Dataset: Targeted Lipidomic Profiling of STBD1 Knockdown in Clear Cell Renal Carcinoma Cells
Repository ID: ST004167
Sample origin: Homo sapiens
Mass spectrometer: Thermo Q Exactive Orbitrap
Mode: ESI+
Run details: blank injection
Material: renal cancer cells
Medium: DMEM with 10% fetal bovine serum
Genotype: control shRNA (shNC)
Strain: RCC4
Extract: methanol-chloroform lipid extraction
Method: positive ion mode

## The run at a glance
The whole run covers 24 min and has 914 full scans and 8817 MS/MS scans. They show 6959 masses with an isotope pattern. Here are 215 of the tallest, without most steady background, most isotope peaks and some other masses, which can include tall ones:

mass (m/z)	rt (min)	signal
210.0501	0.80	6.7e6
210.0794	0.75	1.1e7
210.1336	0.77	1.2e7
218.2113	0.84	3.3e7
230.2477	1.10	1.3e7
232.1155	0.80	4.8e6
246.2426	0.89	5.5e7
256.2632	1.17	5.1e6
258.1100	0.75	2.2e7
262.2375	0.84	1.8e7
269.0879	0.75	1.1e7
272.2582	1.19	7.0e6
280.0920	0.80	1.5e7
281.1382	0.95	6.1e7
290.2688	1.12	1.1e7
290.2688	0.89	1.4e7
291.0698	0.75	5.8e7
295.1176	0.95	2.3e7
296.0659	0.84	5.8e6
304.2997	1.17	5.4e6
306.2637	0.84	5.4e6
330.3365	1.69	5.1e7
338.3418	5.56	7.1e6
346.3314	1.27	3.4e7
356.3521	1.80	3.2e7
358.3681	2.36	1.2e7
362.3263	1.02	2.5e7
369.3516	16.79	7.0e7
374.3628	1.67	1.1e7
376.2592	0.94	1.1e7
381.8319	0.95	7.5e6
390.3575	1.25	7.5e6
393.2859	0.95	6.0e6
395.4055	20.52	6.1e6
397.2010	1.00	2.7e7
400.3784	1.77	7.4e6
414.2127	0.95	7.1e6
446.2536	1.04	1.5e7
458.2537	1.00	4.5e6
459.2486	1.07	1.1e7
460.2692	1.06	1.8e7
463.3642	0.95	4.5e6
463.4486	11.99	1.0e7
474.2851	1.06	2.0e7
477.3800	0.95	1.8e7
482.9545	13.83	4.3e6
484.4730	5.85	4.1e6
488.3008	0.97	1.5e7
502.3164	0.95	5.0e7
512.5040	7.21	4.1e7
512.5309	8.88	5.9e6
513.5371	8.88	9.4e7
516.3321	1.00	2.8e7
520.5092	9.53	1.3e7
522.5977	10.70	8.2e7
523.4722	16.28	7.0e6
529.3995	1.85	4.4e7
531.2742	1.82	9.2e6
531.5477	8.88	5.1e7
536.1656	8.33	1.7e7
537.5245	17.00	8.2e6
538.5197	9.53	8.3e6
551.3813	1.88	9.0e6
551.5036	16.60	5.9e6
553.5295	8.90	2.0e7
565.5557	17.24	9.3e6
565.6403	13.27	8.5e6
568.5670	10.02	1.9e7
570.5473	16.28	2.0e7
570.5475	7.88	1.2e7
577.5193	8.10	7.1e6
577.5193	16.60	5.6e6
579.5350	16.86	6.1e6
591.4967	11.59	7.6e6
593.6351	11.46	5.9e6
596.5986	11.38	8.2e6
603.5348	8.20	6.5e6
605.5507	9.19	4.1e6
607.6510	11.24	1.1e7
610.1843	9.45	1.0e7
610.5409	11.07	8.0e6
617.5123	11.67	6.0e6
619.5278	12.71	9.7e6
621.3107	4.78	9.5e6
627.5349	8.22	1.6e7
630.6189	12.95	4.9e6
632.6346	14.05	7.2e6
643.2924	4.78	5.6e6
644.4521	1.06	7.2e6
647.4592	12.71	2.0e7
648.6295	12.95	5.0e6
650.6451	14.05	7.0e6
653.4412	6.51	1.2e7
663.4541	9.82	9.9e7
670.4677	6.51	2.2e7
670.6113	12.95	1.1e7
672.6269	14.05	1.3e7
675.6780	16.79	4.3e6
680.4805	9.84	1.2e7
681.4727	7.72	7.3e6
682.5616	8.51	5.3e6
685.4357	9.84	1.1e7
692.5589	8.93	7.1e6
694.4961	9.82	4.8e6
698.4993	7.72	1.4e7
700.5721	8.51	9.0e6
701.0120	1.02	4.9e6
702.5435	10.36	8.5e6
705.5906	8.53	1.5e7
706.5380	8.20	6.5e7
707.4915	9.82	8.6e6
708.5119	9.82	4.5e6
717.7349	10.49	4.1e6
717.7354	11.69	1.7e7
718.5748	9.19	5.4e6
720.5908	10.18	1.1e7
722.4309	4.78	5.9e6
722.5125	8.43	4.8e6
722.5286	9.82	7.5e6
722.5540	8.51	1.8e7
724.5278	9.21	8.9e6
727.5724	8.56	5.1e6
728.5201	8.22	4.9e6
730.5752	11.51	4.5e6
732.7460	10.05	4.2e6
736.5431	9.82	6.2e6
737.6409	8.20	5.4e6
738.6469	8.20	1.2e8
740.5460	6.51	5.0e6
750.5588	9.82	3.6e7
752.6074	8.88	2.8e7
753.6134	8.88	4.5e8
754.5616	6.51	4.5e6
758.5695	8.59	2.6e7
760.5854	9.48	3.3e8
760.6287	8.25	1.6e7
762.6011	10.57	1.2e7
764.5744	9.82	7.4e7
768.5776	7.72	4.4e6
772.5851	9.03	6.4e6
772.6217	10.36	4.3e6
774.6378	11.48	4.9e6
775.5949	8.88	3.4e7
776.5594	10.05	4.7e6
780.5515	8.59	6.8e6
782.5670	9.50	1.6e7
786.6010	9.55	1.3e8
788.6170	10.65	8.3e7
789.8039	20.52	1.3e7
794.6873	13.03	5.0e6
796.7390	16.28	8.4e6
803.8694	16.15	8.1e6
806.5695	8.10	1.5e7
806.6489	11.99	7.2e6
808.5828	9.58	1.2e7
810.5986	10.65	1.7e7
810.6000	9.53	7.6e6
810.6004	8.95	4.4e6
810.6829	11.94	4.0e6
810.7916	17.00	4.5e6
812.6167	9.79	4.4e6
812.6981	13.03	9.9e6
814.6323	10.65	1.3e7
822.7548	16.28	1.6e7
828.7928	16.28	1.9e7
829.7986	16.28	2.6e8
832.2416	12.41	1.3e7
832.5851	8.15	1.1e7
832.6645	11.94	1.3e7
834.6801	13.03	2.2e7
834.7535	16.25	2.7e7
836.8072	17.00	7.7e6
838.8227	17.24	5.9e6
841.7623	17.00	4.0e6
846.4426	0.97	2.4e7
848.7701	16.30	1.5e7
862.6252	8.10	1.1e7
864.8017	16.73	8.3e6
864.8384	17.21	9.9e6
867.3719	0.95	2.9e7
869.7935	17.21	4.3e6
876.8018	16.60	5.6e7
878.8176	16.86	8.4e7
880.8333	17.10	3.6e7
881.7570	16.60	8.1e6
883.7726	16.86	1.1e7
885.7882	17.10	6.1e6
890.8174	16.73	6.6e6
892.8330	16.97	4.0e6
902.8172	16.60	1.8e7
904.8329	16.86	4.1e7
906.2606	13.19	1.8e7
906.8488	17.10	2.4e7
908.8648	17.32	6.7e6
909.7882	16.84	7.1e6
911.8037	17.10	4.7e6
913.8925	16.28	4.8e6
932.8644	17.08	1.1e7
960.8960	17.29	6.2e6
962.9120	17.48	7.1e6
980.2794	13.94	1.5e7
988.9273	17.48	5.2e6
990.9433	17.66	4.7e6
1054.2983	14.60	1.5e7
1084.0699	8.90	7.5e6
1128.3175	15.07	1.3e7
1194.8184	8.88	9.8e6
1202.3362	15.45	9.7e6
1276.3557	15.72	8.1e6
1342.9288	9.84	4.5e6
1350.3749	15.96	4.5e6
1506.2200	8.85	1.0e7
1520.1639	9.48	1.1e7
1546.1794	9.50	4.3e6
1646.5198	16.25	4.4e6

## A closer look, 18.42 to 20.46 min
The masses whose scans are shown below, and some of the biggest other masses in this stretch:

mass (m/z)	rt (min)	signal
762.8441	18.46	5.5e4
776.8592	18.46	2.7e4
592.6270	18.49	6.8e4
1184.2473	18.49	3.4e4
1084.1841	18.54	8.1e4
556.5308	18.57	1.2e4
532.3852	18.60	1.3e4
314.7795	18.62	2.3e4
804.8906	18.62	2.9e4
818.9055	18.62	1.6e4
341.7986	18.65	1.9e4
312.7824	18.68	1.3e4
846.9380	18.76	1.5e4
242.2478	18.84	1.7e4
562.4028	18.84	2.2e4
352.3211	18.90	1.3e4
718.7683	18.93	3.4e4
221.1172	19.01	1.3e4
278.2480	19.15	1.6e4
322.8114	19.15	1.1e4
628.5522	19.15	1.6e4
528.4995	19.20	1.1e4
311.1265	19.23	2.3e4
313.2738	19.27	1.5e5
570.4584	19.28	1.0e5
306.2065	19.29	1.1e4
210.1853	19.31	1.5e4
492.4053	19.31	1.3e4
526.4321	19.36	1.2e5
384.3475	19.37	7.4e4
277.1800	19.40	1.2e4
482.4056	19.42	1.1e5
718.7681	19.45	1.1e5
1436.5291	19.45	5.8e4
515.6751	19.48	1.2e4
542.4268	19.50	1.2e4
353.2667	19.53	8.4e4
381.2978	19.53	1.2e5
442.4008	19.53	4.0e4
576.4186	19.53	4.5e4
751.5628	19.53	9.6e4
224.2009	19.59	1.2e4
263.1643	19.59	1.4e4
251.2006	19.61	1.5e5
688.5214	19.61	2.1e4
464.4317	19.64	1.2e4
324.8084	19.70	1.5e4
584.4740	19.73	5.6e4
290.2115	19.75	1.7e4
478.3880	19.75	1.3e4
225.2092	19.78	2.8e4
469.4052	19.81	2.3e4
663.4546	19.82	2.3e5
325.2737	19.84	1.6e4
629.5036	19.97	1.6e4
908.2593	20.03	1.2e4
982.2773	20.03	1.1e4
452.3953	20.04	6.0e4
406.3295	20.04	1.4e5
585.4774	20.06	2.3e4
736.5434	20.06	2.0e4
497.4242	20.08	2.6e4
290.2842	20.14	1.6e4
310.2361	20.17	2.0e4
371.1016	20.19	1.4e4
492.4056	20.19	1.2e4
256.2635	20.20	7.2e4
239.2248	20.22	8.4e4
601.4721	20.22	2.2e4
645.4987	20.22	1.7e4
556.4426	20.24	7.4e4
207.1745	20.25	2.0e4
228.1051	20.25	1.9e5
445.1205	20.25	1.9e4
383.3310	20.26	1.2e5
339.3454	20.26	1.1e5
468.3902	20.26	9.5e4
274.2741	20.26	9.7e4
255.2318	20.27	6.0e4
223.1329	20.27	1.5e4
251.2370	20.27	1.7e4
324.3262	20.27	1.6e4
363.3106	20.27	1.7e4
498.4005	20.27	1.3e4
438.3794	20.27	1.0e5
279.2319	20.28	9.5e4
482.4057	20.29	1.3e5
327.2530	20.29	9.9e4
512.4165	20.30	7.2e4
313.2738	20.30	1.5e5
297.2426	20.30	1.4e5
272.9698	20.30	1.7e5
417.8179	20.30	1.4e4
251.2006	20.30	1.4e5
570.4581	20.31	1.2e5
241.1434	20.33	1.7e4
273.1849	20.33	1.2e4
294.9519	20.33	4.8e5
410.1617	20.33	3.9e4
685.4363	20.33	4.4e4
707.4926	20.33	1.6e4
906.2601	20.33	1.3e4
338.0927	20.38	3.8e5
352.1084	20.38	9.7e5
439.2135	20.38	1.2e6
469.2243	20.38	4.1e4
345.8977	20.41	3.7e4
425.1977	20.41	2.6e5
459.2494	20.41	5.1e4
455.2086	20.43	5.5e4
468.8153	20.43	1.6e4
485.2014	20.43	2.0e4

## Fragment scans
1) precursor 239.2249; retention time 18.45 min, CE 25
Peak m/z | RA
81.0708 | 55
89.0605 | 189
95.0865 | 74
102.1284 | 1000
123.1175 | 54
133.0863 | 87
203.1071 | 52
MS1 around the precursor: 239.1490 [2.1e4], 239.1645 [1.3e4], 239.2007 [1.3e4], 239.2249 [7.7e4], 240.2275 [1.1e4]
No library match. Formula: undetermined. Fragments with one fitting formula: 102.1284 C6H16N+.

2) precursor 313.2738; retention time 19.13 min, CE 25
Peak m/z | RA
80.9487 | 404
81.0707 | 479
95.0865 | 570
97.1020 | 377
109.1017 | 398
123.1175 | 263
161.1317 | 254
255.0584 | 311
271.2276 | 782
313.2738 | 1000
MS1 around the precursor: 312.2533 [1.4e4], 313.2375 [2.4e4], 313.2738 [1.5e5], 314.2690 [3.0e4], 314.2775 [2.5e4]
Composition C19H37O3+; not identified further. Estimated probability 1.00.
Peak assignments: 81.0707 C6H9+; 95.0865 C7H11+; 97.1020 C7H13+; 109.1017 C8H13+; 123.1175 C9H15+; 271.2276 C16H31O3+ (loss of C3H6); 313.2738 C19H37O3+ precursor

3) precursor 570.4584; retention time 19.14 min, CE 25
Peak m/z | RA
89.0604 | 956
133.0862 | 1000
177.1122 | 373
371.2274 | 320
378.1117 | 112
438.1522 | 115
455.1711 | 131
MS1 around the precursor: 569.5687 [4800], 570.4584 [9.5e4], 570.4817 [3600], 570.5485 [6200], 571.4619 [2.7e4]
Ion C29H64NO9+, likely [M+NH4]+ of C29H60O9; structure open. Estimated probability 0.94. Class: Organooxygen compounds.
Peak assignments: 89.0604 C4H9O2+; 133.0862 C6H13O3+; 177.1122 C8H17O4+
Chance of each structure for C29H60O9 [M+NH4]+: CCCCCCCCCCCC(C)OCCOCCOCCOCCOCCOCCOCCOCCO, p=0.26; CCCCCCCCCCCCCOCCOCCOCCOCCOCCOCCOCCOCCO, p=0.14; CCCCCCCCCCC(CC)OCCOCCOCCOCCOCCOCCOCCOCCO (in silico), p=0.04; CCCCCCC(CCCCCC)OCCOCCOCCOCCOCCOCCOCCOCCO (in silico), p=0.03; not listed, p=0.53

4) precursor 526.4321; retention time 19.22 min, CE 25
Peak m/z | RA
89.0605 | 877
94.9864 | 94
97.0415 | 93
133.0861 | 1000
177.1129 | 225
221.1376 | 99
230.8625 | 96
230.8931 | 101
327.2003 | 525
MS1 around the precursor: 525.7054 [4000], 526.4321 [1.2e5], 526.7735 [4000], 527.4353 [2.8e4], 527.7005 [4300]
Ion C27H60NO8+, likely [M+NH4]+ of C27H56O8; structure open. Estimated probability 0.97. Class: Organooxygen compounds.
Chance of each structure for C27H56O8 [M+NH4]+: CCCCCCCCCCCCCOCCOCCOCCOCCOCCOCCOCCO, p=0.19; CCCCCCCCCCCC(C)OCCOCCOCCOCCOCCOCCOCCO (in silico), p=0.10; not listed, p=0.71

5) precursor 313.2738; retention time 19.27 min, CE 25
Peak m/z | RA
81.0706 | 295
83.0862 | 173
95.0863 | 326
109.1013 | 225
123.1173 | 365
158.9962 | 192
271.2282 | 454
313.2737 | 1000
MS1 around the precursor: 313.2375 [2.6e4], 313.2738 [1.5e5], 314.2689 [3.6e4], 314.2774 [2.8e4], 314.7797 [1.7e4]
Composition C19H37O3+; not identified further. Estimated probability 0.99.
Peak assignments: 81.0706 C6H9+; 83.0862 C6H11+; 95.0863 C7H11+; 109.1013 C8H13+; 123.1173 C9H15+; 271.2282 C16H31O3+ (loss of C3H6); 313.2737 C19H37O3+ precursor

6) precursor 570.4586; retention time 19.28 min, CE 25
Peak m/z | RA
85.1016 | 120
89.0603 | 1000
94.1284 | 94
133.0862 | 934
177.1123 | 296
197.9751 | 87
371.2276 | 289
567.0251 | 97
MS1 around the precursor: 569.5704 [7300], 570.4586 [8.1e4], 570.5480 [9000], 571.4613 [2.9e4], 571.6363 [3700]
Ion C29H64NO9+, likely [M+NH4]+ of C29H60O9; structure open. Estimated probability 0.94. Class: Organooxygen compounds.
Peak assignments: 85.1016 C6H13+; 89.0603 C4H9O2+; 133.0862 C6H13O3+; 177.1123 C8H17O4+
Chance of each structure for C29H60O9 [M+NH4]+: CCCCCCCCCCCC(C)OCCOCCOCCOCCOCCOCCOCCOCCO, p=0.26; CCCCCCCCCCCCCOCCOCCOCCOCCOCCOCCOCCOCCO, p=0.14; CCCCCCCCCCC(CC)OCCOCCOCCOCCOCCOCCOCCOCCO (in silico), p=0.04; CCCCCCC(CCCCCC)OCCOCCOCCOCCOCCOCCOCCOCCO (in silico), p=0.03; not listed, p=0.53

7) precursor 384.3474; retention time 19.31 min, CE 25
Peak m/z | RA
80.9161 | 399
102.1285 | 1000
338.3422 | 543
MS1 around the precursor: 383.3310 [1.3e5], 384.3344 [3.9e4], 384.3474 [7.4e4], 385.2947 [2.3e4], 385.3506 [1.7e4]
Composition C23H46NO3+; not identified further. Estimated probability 0.97.
Peak assignments: 102.1285 C6H16N+

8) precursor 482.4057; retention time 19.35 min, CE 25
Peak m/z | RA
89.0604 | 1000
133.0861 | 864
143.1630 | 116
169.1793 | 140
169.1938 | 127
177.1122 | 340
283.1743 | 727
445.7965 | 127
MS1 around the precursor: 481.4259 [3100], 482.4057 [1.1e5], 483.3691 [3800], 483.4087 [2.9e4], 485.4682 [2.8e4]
Ion C25H56NO7+, likely [M+NH4]+ of C25H52O7; structure open. Estimated probability 0.92. Class: Organooxygen compounds.
Chance of each structure for C25H52O7 [M+NH4]+: CCCCCCCCCCCCCOCCOCCOCCOCCOCCOCCO, p=0.28; CCCCCCCCCCCC(C)OCCOCCOCCOCCOCCOCCO (in silico), p=0.06; not listed, p=0.66

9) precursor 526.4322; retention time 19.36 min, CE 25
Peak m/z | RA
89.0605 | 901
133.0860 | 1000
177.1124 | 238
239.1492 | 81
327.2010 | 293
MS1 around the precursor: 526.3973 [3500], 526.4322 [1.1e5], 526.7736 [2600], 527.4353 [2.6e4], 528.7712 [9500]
Ion C27H60NO8+, likely [M+NH4]+ of C27H56O8; structure open. Estimated probability 0.99. Class: Organooxygen compounds.
Peak assignments: 239.1492 C10H23O6+
Chance of each structure for C27H56O8 [M+NH4]+: CCCCCCCCCCCCCOCCOCCOCCOCCOCCOCCOCCO, p=0.19; CCCCCCCCCCCC(C)OCCOCCOCCOCCOCCOCCOCCO (in silico), p=0.10; not listed, p=0.71

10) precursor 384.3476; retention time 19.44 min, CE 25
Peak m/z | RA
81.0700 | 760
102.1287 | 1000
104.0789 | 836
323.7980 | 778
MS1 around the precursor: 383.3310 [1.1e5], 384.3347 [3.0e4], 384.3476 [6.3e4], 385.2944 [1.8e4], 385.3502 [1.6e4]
Composition C23H46NO3+; not identified further. Estimated probability 0.95.
Peak assignments: 81.0700 C6H9+; 102.1287 C6H16N+

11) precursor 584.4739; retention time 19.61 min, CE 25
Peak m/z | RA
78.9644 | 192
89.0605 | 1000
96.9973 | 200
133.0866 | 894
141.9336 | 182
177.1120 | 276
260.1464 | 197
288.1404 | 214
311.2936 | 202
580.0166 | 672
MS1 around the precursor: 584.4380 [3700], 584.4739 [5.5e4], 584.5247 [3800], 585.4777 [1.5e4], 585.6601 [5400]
Ion C30H66NO9+, likely [M+NH4]+ of C30H62O9; structure open.

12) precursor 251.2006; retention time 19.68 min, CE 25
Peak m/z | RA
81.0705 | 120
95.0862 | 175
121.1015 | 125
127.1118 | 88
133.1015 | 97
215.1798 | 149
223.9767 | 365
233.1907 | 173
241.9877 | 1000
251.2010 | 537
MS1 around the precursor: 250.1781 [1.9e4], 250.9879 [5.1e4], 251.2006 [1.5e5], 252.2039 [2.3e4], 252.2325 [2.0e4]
Composition C16H27O2+; not identified further.

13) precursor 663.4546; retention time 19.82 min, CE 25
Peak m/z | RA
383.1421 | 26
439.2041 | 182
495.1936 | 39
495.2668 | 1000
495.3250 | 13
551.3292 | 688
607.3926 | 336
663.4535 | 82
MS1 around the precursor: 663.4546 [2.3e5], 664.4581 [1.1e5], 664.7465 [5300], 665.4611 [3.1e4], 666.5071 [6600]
[M+H]+ of Tris(2,4-di-tert-butylphenyl)phosphate (C42H63O4P); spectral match. CC(C)(C)c1ccc(OP(=O)(Oc2ccc(C(C)(C)C)cc2C(C)(C)C)Oc2ccc(C(C)(C)C)cc2C(C)(C)C)c(C(C)(C)C)c1. Compound class: Organic acids and derivatives > Organic phosphoric acids and derivatives.
Peak assignments: 383.1421 C22H24O4P+; 439.2041 C26H32O4P+; 495.2668 C30H40O4P+; 607.3926 C38H56O4P+ (loss of C4H8); 663.4535 C42H64O4P+ precursor

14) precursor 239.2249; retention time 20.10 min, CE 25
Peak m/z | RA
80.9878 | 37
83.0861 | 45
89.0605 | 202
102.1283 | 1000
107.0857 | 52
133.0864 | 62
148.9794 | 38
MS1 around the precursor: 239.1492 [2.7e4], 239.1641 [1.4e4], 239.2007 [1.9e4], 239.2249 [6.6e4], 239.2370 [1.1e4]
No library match. Formula: undetermined. Fragments with one fitting formula: 102.1283 C6H16N+. The spectrum may be mixed.

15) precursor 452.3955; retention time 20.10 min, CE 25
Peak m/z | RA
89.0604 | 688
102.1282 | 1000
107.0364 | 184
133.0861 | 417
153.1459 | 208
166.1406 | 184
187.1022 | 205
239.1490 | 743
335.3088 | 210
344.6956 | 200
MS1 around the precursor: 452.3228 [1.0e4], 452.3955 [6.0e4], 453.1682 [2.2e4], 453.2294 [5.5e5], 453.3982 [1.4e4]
Tentative composition C24H54NO6+.

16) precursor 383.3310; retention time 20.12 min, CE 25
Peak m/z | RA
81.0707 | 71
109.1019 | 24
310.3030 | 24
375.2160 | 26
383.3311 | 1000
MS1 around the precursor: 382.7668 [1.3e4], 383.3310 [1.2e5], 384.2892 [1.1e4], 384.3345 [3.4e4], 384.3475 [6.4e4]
Tentative composition C27H43O+. Estimated probability 0.90. Class: Steroids and steroid derivatives.
Peak assignments: 81.0707 C6H9+; 109.1019 C8H13+; 383.3311 C27H43O+ precursor
Chance of each structure: CC(C)CCCC(C)C1CCC2C3C(C=O)=C4C=CCCC4(C)C3CCC12C as [M+H]+, p=0.27; CC(C)CCCC(C)C1CCC2C3CC(=O)C4=CC=CCC4(C)C3CCC12C as [M+H]+, p=0.12; CC(C=O)CCCC(C)C1CCC2C3C=CC4=CCCCC4(C)C3CCC12C as [M+H]+, p=0.09; CC(C)CCCC(C)C1CCC2C3C=CC4CC(=O)C=CC4(C)C3CCC12C as [M+H]+, p=0.07; 7beta-hydroperoxycholesterol, CC(C)CCCC(C)C1CCC2C3C(OO)C=C4CC(O)CCC4(C)C3CCC12C as [M+H-2H2O]+, p=0.06; not listed, p=0.39

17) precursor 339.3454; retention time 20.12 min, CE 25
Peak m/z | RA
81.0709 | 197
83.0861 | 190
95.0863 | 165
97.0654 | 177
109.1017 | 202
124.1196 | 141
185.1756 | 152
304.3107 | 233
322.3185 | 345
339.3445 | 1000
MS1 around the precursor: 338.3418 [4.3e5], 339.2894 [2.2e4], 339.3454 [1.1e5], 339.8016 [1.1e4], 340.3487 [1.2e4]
Composition C22H44NO+; not identified further. What was isolated is the M+1 isotope of that ion.

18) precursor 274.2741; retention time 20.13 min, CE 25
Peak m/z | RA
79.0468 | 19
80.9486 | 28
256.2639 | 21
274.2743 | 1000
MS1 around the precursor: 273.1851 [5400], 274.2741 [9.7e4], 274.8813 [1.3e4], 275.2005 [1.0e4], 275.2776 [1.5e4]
Tentative composition C16H36NO2+.

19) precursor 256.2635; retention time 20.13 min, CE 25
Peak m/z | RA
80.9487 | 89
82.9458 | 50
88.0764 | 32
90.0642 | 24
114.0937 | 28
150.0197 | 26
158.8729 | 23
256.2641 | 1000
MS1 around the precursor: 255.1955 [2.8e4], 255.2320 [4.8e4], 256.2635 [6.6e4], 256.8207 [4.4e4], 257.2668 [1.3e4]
Composition C16H34NO+; not identified further. This scan alone may not settle the call.

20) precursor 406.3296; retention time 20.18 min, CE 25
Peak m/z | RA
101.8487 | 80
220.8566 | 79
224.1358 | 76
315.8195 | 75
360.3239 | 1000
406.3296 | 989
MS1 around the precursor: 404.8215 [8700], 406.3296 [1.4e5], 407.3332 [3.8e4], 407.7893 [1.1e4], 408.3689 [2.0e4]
Tentative composition C23H45NNaO3+. This scan alone may not settle the call.

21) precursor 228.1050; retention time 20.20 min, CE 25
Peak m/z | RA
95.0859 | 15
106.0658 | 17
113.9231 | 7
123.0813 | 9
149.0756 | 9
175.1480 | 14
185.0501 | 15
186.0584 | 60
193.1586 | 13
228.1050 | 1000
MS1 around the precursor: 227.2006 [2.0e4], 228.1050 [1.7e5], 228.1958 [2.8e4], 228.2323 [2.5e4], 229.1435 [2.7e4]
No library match. Formula: undetermined. Mass differences fit C3H6 to 186.0584. Fragments with one fitting formula: 123.0813 C8H11O+, 106.0658 C7H8N+, 95.0859 C7H11+.

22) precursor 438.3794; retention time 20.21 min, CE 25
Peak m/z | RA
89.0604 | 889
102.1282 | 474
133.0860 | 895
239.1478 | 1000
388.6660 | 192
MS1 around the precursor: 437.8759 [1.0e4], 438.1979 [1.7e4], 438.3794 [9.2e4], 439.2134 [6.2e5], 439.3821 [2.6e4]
Tentative composition C23H52NO6+. Estimated probability 0.86. Class: Organooxygen compounds.

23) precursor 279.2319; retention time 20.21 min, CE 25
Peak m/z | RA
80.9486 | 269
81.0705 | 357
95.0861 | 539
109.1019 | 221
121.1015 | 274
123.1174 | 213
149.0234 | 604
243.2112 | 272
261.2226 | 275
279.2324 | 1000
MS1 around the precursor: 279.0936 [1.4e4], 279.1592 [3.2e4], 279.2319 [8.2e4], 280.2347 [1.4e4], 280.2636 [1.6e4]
Composition C18H31O2+; not identified further. Estimated probability 1.00.
Peak assignments: 81.0705 C6H9+; 95.0861 C7H11+; 109.1019 C8H13+; 121.1015 C9H13+; 123.1174 C9H15+; 243.2112 C18H27+ (loss of 2 H2O); 261.2226 C18H29O+ (loss of H2O); 279.2324 C18H31O2+ precursor

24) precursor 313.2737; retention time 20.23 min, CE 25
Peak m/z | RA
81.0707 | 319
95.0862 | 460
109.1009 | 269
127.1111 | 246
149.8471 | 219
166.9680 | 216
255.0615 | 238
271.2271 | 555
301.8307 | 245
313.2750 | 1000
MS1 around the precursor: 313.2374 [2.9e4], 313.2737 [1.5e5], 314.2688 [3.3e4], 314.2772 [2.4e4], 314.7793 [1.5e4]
Tentative composition C19H37O3+.

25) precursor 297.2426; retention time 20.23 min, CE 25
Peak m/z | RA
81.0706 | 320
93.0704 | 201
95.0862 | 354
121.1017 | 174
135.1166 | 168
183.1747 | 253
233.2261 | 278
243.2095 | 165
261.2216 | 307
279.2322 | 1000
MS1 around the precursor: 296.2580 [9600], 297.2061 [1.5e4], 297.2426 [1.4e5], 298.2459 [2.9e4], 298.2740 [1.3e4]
Composition C18H33O3+; not identified further.

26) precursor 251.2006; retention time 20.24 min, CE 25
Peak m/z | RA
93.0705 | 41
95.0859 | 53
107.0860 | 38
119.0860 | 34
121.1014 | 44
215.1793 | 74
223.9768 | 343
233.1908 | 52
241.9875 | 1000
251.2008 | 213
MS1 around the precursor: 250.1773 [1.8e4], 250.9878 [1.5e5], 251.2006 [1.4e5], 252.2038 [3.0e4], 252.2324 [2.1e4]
Composition C16H27O2+; not identified further. Much of the strong signal is not assigned to this ion. The spectrum may be mixed.

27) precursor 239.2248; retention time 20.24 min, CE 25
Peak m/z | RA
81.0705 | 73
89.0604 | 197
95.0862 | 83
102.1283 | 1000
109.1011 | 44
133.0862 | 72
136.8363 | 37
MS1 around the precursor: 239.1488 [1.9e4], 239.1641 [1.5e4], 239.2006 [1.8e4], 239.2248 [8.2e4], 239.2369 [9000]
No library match. Formula: undetermined. Fragments with one fitting formula: 102.1283 C6H16N+.

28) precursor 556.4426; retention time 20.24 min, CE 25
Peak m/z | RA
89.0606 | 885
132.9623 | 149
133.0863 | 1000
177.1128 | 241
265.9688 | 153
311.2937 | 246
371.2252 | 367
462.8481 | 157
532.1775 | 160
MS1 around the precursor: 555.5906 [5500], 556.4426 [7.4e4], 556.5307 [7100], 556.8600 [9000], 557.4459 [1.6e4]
[M+NH4]+ of C28H58O9; a weak lead is Octaethylene glycol monododecyl ether, CCCCCCCCCCCCOCCOCCOCCOCCOCCOCCOCCOCCO or something close to it. Estimated probability 0.66. Class: Organooxygen compounds. This scan alone may not settle the call.
Peak assignments: 89.0606 C4H9O2+; 133.0863 C6H13O3+; 177.1128 C8H17O4+

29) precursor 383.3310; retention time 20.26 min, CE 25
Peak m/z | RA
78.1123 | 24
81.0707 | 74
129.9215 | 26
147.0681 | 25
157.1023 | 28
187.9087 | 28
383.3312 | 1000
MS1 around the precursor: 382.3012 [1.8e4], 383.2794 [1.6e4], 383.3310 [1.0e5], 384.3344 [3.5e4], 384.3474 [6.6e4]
Composition C27H43O+; not identified further. This scan alone may not settle the call.

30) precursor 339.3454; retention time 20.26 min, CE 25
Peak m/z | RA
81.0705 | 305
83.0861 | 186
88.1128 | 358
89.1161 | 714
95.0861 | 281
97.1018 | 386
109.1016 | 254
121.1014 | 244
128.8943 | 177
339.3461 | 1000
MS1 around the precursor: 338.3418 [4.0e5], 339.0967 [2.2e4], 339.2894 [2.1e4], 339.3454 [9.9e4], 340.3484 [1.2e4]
Composition C22H44NO+; not identified further. Estimated probability 0.98. Class: Fatty Acyls. What was isolated is the M+1 isotope of that ion.

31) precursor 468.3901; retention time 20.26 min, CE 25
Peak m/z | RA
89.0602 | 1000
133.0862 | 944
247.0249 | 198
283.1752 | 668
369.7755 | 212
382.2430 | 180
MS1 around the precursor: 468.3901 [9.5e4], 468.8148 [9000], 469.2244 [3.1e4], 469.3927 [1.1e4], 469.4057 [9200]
Ion C24H54NO7+, likely [M+NH4]+ of C24H50O7; structure open. Estimated probability 0.86. Class: Organooxygen compounds.
Chance of each structure for C24H50O7 [M+NH4]+: Hexaethylene glycol monododecyl ether, CCCCCCCCCCCCOCCOCCOCCOCCOCCOCCO, p=0.15; CCCCCCCCCCC(C)OCCOCCOCCOCCOCCOCCO (in silico), p=0.05; CCCCCCCC(CCCC)OCCOCCOCCOCCOCCOCCO, p=0.04; not listed, p=0.76

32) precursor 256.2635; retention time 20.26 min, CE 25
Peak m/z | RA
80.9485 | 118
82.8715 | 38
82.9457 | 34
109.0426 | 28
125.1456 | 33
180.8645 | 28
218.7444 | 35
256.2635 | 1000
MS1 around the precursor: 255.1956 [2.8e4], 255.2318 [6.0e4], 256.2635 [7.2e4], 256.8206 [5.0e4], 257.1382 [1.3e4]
Tentative composition C16H34NO+. This ion alone may not settle the call.

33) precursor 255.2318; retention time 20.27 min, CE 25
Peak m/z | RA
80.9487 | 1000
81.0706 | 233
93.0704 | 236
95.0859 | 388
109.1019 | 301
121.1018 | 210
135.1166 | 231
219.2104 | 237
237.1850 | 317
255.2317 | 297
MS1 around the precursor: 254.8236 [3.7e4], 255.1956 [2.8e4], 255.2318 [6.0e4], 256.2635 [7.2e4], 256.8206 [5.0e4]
Composition C16H31O2+; not identified further. Estimated probability 0.98. The spectrum may be mixed.
Peak assignments: 81.0706 C6H9+; 93.0704 C7H9+; 95.0859 C7H11+; 109.1019 C8H13+; 121.1018 C9H13+; 135.1166 C10H15+; 255.2317 C16H31O2+ precursor
Chance of each structure for C16H30O2 [M+H]+: 11Z-Tetradecenyl acetate, CCC=CCCCCCCCCCCOC(C)=O, p=0.08; 16-Hexadecanolide, O=C1CCCCCCCCCCCCCCCO1, p=0.06; not listed, p=0.86

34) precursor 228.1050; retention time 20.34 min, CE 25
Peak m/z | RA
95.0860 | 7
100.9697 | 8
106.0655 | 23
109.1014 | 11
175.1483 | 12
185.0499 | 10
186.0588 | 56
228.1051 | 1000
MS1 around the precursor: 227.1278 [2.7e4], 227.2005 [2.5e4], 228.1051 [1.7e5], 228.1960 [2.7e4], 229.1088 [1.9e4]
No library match. Tentative formulas, best first: C11H18NO2S+, score 0.81. Top candidate: [M+H]+ of C11H17NO2S. Assuming C11H18NO2S+: fragments: 186.0588 C8H12NO2S+, 109.1014 C8H13+, 106.0655 C7H8N+, 100.9697 C3HO2S+, 95.0860 C7H11+. Mass differences fit C3H6 to 186.0588.

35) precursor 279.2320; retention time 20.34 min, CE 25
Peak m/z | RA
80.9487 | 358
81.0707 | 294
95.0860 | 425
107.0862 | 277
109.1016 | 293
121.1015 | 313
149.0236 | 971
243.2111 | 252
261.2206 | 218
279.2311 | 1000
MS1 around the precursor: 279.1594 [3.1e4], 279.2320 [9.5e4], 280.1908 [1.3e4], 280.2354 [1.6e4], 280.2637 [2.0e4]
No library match. Formula: undetermined. Mass differences fit 2 H2O to 243.2111. Fragments with one fitting formula: 121.1015 C9H13+, 109.1016 C8H13+, 107.0862 C8H11+, 95.0860 C7H11+, 81.0707 C6H9+.

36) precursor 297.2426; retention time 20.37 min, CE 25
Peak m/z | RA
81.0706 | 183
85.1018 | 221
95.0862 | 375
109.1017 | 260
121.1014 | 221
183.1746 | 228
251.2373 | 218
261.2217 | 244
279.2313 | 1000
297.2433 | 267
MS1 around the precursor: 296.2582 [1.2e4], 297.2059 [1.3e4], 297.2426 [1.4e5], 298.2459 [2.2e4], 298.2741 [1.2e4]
Composition C18H33O3+; not identified further. Estimated probability 1.00.
Peak assignments: 81.0706 C6H9+; 85.1018 C6H13+; 95.0862 C7H11+; 109.1017 C8H13+; 121.1014 C9H13+; 183.1746 C12H23O+; 251.2373 C17H31O+ (loss of CH2O2); 261.2217 C18H29O+ (loss of 2 H2O); 297.2433 C18H33O3+ precursor

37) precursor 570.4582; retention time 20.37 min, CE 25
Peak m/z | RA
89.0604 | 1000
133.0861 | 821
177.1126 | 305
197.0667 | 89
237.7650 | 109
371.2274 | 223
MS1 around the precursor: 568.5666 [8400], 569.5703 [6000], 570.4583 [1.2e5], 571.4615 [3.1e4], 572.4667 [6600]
Ion C29H64NO9+, likely [M+NH4]+ of C29H60O9; structure open. Estimated probability 0.95. Class: Organooxygen compounds.
Peak assignments: 89.0604 C4H9O2+; 133.0861 C6H13O3+; 177.1126 C8H17O4+; 197.0667 C6H13O7+
Chance of each structure for C29H60O9 [M+NH4]+: CCCCCCCCCCCC(C)OCCOCCOCCOCCOCCOCCOCCOCCO, p=0.26; CCCCCCCCCCCCCOCCOCCOCCOCCOCCOCCOCCOCCO, p=0.14; CCCCCCCCCCC(CC)OCCOCCOCCOCCOCCOCCOCCOCCO (in silico), p=0.04; CCCCCCC(CCCCCC)OCCOCCOCCOCCOCCOCCOCCOCCO (in silico), p=0.03; not listed, p=0.53

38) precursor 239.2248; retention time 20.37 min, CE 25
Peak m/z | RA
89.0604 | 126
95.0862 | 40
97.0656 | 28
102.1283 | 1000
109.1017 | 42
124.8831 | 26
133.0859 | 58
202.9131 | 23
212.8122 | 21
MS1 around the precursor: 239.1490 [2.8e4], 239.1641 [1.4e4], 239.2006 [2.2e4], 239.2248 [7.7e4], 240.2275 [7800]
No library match. Formula: undetermined. Fragments with one fitting formula: 102.1283 C6H16N+. The spectrum may be mixed.

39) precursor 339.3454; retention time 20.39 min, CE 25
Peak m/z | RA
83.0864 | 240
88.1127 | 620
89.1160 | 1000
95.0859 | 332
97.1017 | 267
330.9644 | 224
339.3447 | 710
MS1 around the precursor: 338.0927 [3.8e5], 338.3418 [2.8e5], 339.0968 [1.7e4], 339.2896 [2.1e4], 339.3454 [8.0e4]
Composition C22H44NO+; not identified further. Estimated probability 0.98. Class: Fatty Acyls. What was isolated is the M+1 isotope of that ion.

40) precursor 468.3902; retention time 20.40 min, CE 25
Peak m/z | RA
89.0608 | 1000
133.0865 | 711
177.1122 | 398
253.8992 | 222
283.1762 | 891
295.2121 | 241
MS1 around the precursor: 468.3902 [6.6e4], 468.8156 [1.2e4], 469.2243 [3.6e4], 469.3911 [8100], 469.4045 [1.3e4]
Ion C24H54NO7+, likely [M+NH4]+ of C24H50O7; structure open. Estimated probability 0.88. Class: Organooxygen compounds.
Peak assignments: 283.1762 C12H27O7+; 295.2121 C14H31O6+
Chance of each structure for C24H50O7 [M+NH4]+: Hexaethylene glycol monododecyl ether, CCCCCCCCCCCCOCCOCCOCCOCCOCCOCCO, p=0.15; CCCCCCCCCCC(C)OCCOCCOCCOCCOCCOCCO (in silico), p=0.05; CCCCCCCC(CCCC)OCCOCCOCCOCCOCCOCCO, p=0.04; not listed, p=0.76

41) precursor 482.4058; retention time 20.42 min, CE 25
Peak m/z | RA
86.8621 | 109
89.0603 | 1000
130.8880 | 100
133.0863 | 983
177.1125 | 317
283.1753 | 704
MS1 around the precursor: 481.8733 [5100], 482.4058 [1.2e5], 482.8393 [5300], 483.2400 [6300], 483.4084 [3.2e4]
Ion C25H56NO7+, likely [M+NH4]+ of C25H52O7; structure open. Estimated probability 0.93. Class: Organooxygen compounds.
Chance of each structure for C25H52O7 [M+NH4]+: CCCCCCCCCCCCCOCCOCCOCCOCCOCCOCCO, p=0.28; CCCCCCCCCCCC(C)OCCOCCOCCOCCOCCOCCO (in silico), p=0.06; not listed, p=0.66

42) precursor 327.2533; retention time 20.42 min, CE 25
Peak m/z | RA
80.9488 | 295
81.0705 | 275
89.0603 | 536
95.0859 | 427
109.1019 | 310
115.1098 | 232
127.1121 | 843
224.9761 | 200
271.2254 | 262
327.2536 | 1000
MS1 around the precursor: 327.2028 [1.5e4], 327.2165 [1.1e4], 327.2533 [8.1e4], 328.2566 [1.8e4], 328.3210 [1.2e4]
Composition C19H35O4+; not identified further. Estimated probability 1.00.
Peak assignments: 81.0705 C6H9+; 95.0859 C7H11+; 109.1019 C8H13+; 127.1121 C8H15O+; 327.2536 C19H35O4+ precursor

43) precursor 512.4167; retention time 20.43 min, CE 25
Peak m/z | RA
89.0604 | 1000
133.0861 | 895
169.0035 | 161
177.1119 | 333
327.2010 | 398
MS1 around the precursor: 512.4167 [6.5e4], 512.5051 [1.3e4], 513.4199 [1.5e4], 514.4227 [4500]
Ion C26H58NO8+, likely [M+NH4]+ of C26H54O8; structure open. Estimated probability 0.96. Class: Organooxygen compounds.
Peak assignments: 89.0604 C4H9O2+; 133.0861 C6H13O3+

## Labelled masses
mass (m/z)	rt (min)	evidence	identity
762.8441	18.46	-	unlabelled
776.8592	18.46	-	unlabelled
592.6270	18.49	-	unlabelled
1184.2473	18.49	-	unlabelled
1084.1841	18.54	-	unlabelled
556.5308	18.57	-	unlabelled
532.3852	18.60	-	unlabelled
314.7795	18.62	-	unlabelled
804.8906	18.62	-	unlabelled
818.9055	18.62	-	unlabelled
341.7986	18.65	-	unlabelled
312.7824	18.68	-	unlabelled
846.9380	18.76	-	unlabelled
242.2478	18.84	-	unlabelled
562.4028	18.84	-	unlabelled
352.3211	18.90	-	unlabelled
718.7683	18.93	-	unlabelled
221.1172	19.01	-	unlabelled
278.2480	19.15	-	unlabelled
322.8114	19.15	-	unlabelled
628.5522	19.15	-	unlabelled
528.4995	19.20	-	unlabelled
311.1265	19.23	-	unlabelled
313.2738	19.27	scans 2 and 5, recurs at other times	C19H37O3+ (perhaps background, or a peak's tail)
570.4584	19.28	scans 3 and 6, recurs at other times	probably C29H60O9 [M+NH4]+ (perhaps background, or a peak's tail)
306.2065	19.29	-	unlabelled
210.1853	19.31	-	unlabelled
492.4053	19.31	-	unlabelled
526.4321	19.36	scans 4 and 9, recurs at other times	probably C27H56O8 [M+NH4]+ (perhaps background, or a peak's tail)
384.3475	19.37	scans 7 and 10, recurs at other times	C23H46NO3+ (perhaps background, or a peak's tail)
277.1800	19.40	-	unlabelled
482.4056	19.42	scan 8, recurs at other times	probably C25H52O7 [M+NH4]+ (perhaps background, or a peak's tail)
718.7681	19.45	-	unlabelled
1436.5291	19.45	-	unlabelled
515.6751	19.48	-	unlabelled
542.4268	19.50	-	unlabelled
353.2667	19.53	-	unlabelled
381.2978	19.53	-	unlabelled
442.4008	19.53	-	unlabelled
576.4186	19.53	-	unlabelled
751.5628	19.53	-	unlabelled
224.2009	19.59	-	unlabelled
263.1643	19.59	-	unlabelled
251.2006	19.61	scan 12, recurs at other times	probably C16H27O2+ (perhaps background, or a peak's tail)
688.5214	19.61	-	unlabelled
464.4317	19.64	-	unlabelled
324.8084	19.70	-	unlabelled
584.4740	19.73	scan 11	probably C30H62O9 [M+NH4]+
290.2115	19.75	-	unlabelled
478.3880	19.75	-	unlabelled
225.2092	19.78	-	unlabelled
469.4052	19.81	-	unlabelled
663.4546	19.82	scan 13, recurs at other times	putatively Tris(2,4-di-tert-butylphenyl)phosphate, C42H63O4P [M+H]+, usually a lab contaminant (perhaps background, or a peak's tail)
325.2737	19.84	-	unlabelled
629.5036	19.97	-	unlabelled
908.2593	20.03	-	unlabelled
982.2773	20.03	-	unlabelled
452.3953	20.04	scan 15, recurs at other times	tentatively C24H54NO6+ (perhaps background, or a peak's tail)
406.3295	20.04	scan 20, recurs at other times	tentatively C23H45NNaO3+ (perhaps background, or a peak's tail)
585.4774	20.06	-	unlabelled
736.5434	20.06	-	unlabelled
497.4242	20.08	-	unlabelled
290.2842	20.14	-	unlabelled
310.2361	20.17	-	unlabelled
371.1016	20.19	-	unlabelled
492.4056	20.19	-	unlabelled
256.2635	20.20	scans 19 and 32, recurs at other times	probably C16H34NO+ (perhaps background, or a peak's tail)
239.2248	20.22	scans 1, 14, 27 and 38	unlabelled
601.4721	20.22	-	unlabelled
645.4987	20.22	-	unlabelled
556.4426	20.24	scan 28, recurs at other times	tentatively Octaethylene glycol monododecyl ether or an isomer, C28H58O9 [M+NH4]+, usually a lab contaminant (perhaps background, or a peak's tail)
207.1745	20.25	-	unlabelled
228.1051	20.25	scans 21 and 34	unlabelled
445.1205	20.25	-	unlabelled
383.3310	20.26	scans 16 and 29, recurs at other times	tentatively C27H43O+ (perhaps background, or a peak's tail)
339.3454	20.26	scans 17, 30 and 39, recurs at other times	perhaps an isotope peak of C22H44NO+ (perhaps background, or a peak's tail)
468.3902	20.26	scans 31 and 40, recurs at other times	probably C24H50O7 [M+NH4]+ (perhaps background, or a peak's tail)
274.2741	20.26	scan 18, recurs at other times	tentatively C16H36NO2+ (perhaps background, or a peak's tail)
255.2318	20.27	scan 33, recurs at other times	C16H31O2+ (the spectrum may be mixed) (perhaps background, or a peak's tail)
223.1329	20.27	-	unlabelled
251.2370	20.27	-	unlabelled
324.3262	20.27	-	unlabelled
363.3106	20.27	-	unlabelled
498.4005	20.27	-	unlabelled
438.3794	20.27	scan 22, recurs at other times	tentatively C23H52NO6+ (perhaps background, or a peak's tail)
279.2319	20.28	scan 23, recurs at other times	C18H31O2+ (perhaps background, or a peak's tail)
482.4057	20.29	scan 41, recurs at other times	probably C25H52O7 [M+NH4]+ (perhaps background, or a peak's tail)
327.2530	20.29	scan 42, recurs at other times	C19H35O4+ (perhaps background, or a peak's tail)
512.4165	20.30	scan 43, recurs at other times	probably C26H54O8 [M+NH4]+ (perhaps background, or a peak's tail)
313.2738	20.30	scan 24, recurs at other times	tentatively C19H37O3+ (perhaps background, or a peak's tail)
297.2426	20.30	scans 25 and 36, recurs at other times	probably C18H33O3+ (perhaps background, or a peak's tail)
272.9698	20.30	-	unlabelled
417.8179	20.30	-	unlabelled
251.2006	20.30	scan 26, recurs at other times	probably C16H27O2+ (the spectrum may be mixed) (perhaps background, or a peak's tail)
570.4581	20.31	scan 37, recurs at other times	probably C29H60O9 [M+NH4]+ (perhaps background, or a peak's tail)
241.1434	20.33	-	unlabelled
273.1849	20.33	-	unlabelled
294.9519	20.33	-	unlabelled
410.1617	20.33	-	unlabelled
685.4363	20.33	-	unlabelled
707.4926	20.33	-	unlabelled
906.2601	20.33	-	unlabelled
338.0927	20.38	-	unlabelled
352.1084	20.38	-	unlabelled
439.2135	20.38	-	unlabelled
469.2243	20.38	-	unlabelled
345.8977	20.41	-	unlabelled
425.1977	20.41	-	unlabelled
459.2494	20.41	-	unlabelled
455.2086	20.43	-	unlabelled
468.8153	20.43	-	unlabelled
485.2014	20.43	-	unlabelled